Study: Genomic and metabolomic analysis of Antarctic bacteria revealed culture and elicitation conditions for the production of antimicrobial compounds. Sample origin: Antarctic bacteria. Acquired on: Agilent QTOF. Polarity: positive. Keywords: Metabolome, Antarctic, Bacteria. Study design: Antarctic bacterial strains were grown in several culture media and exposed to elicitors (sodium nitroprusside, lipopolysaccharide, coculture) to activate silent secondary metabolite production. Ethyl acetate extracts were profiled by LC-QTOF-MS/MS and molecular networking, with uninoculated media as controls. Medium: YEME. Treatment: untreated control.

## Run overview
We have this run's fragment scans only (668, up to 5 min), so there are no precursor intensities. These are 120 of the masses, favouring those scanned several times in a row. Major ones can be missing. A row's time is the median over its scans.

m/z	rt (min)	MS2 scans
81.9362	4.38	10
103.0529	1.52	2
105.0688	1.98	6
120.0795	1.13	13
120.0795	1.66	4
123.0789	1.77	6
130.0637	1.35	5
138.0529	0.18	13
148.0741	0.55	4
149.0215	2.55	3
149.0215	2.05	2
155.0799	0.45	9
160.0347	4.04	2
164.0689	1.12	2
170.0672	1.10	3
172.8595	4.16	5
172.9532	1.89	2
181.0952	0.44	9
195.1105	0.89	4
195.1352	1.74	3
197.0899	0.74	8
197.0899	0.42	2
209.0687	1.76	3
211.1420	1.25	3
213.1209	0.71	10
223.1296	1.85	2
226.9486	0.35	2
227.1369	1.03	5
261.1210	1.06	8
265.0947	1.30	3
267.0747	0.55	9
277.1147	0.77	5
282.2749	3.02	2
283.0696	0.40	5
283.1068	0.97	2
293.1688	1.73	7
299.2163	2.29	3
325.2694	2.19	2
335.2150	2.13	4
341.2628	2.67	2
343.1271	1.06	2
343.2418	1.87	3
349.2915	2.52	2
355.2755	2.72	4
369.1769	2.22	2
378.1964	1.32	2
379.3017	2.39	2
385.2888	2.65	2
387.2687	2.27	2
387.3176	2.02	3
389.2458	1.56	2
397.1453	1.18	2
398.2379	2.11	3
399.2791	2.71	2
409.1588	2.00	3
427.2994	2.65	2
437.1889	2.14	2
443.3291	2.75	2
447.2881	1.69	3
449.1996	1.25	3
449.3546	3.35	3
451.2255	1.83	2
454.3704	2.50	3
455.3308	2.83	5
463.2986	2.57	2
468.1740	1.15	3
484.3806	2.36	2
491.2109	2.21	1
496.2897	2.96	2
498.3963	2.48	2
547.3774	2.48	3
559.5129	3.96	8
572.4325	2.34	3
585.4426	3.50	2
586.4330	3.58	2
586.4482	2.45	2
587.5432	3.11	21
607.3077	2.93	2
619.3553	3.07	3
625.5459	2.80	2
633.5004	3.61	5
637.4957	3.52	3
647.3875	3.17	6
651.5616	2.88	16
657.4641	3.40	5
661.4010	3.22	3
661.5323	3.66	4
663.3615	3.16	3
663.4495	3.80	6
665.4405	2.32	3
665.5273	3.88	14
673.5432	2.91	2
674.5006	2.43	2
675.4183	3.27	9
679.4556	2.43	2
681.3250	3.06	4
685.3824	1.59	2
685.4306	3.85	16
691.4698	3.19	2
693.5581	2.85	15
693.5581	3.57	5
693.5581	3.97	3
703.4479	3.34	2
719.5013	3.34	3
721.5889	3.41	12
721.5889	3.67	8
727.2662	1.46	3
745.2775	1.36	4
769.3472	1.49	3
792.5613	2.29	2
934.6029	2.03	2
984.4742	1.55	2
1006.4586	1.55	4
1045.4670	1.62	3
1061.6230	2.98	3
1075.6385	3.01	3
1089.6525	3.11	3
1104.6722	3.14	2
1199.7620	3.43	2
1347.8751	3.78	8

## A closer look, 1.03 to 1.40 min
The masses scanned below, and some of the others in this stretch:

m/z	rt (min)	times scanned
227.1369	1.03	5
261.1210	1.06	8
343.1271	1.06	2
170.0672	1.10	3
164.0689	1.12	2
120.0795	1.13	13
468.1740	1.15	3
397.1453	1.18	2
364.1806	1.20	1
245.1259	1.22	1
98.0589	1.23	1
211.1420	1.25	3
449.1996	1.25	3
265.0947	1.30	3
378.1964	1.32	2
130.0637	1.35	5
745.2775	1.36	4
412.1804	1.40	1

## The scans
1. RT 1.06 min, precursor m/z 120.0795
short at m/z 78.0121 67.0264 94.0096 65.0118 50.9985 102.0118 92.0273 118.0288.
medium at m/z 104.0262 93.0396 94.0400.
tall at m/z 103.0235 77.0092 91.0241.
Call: Best ion formula, uncertain: C8H10N+. Some main peaks are unassigned, so the spectrum may be mixed.

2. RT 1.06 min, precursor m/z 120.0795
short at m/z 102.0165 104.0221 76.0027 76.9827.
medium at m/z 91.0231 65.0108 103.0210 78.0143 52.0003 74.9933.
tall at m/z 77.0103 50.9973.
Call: Best ion formula, uncertain: C8H10N+. This scan alone may not settle the call. Some main peaks are unassigned, so the spectrum may be mixed.

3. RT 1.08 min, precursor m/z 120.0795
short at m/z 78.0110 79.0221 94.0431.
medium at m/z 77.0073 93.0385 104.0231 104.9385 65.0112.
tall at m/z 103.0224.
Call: Best ion formula, uncertain: C8H10N+. This scan alone may not settle the call.

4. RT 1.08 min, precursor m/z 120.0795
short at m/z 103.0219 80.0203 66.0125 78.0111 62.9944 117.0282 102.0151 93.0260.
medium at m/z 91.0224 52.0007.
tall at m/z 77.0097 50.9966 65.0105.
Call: Best ion formula, uncertain: C8H10N+. This scan alone may not settle the call. Some main peaks are unassigned, so the spectrum may be mixed.

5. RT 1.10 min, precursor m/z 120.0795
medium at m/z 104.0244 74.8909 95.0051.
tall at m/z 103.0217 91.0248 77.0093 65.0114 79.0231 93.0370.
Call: Best ion formula, uncertain: C8H10N+.

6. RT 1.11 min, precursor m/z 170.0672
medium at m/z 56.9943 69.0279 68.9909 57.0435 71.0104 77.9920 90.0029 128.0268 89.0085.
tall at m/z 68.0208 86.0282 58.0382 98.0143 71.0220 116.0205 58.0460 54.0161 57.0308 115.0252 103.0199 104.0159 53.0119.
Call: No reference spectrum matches. No confident formula. Low-mass fragments fit 57.0435 C2H5N2+, 53.0119 C2HN2+.

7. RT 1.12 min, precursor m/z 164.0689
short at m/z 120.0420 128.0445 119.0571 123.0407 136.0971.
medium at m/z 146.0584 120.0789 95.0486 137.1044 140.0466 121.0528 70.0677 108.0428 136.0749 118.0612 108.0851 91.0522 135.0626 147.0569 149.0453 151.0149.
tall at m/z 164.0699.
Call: Best ion formula, uncertain: C9H10NO2+.

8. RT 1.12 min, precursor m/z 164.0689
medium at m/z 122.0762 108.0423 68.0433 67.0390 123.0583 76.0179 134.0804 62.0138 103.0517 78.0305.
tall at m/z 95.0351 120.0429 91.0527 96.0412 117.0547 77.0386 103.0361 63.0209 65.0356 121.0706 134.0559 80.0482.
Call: Ion formula C9H10NO2+; adduct and structure open.
Peak assignments:
- 77.0386 = C6H5+
- 80.0482 = C5H6N+
- 91.0527 = C7H7+
- 120.0429 = C7H6NO+

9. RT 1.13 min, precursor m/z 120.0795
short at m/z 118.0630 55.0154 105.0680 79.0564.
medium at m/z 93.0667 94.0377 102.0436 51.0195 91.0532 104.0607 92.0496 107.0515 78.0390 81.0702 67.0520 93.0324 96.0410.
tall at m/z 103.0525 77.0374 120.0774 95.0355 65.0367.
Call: Ion formula C8H10N+; adduct and structure open. This scan alone may not settle the call.
Peak assignments:
- 77.0374 = C6H5+
- 81.0702 = C6H9+
- 91.0532 = C7H7+
- 92.0496 = C6H6N+
- 103.0525 = C8H7+

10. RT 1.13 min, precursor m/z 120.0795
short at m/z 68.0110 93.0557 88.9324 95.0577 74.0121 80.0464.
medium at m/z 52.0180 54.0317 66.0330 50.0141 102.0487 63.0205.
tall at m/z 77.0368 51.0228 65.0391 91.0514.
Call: Ion formula C8H10N+; adduct and structure open. Likely class: Benzene and substituted derivatives.
Peak assignments:
- 51.0228 = C4H3+
- 52.0180 = C3H2N+
- 65.0391 = C5H5+
- 66.0330 = C4H4N+
- 77.0368 = C6H5+

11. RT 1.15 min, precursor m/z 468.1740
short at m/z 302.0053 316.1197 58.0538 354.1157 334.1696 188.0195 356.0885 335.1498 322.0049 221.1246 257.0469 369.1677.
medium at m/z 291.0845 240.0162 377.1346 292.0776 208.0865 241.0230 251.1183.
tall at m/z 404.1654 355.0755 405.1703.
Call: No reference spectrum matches. Tentative formulas, best first: C24H26N3O7+, score 0.16.

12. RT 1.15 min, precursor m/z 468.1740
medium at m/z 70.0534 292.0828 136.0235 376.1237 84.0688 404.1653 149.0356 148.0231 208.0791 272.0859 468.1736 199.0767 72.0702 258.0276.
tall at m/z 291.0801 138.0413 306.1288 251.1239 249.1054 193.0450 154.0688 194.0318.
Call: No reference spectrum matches. Tentative formulas, best first: C24H26N3O7+, score 0.13.

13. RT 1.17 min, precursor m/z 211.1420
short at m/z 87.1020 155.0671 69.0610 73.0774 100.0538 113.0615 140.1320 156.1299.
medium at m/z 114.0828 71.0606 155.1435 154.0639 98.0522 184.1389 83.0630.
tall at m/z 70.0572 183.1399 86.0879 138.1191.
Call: Ion formula C11H19N2O2+; adduct and structure open. This scan alone may not settle the call. Some main peaks are unassigned, so the spectrum may be mixed.

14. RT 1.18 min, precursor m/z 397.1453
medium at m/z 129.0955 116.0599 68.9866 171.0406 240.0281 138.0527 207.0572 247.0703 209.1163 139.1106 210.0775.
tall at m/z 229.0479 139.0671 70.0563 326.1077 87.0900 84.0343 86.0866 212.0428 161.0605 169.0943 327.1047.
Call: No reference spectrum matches. No confident formula. Low-mass fragments fit 87.0900 C4H11N2+.

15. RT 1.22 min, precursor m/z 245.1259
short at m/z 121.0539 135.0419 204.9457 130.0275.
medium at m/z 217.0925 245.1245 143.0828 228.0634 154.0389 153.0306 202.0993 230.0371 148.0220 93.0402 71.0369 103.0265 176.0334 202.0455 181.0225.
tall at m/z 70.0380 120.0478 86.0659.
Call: Ion formula C14H17N2O2+; adduct and structure open. This scan alone may not settle the call.

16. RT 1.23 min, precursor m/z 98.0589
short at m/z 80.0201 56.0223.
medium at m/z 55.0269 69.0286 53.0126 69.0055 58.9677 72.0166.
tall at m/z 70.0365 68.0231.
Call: Best ion formula, uncertain: C5H8NO+. This scan alone may not settle the call. Some main peaks are unassigned, so the spectrum may be mixed.

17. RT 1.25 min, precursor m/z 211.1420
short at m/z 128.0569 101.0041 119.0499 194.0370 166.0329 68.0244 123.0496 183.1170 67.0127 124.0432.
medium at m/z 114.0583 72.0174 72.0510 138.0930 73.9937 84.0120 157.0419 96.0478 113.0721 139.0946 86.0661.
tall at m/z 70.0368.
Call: Best ion formula, uncertain: C11H19N2O2+. This scan alone may not settle the call. Some main peaks are unassigned, so the spectrum may be mixed.

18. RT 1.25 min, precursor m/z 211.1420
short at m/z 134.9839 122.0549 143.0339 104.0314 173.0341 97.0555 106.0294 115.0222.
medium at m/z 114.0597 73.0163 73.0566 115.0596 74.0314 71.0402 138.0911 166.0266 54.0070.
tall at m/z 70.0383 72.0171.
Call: Best ion formula, uncertain: C11H19N2O2+. This scan alone may not settle the call. Some main peaks are unassigned, so the spectrum may be mixed.

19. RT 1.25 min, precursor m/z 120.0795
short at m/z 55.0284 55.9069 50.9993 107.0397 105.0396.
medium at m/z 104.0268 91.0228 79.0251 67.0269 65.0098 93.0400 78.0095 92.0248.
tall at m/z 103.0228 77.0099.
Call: Best ion formula, uncertain: C8H10N+. Some main peaks are unassigned, so the spectrum may be mixed.

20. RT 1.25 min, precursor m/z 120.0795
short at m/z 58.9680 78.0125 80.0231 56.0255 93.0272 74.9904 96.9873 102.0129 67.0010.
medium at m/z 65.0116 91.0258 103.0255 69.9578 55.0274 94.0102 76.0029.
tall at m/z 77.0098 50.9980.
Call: Best ion formula, uncertain: C8H10N+. This scan alone may not settle the call. Some main peaks are unassigned, so the spectrum may be mixed.

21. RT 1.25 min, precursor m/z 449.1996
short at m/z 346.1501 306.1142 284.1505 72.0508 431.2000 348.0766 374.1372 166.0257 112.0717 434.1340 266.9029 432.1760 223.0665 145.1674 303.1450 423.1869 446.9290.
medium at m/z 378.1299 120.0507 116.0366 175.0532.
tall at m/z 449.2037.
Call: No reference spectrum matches. No confident formula. Neutral losses: NH3 to 432.1760, C6H10O4 to 303.1450.

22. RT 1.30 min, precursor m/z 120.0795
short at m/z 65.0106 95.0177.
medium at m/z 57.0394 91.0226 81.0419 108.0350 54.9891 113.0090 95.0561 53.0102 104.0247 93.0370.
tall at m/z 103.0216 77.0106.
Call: Best ion formula, uncertain: C8H10N+. This scan alone may not settle the call.

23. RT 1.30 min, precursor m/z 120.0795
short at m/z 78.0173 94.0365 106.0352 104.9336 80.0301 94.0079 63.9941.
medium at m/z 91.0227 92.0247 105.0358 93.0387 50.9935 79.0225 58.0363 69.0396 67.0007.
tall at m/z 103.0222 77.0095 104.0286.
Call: Best ion formula, uncertain: C8H10N+. Some main peaks are unassigned, so the spectrum may be mixed.

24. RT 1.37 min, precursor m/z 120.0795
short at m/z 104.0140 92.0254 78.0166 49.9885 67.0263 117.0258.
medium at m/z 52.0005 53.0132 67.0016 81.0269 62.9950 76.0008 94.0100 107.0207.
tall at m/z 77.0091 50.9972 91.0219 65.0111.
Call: Best ion formula, uncertain: C8H10N+. This scan alone may not settle the call. Some main peaks are unassigned, so the spectrum may be mixed.

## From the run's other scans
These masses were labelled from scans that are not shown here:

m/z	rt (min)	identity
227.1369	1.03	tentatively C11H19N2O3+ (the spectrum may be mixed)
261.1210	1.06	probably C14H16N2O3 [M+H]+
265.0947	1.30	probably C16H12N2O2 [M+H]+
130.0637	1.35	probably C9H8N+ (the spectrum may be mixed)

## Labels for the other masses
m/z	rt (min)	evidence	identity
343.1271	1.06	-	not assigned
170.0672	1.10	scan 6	not assigned
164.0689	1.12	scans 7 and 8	tentatively C9H10NO2+
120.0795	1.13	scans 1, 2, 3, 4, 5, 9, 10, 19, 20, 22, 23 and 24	tentatively C8H10N+ (the spectrum may be mixed)
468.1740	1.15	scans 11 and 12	not assigned
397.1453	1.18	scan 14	not assigned
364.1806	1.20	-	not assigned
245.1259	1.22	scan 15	probably C14H17N2O2+
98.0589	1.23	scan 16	tentatively C5H8NO+ (the spectrum may be mixed)
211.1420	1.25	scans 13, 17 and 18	probably C11H19N2O2+ (the spectrum may be mixed)
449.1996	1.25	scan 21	not assigned
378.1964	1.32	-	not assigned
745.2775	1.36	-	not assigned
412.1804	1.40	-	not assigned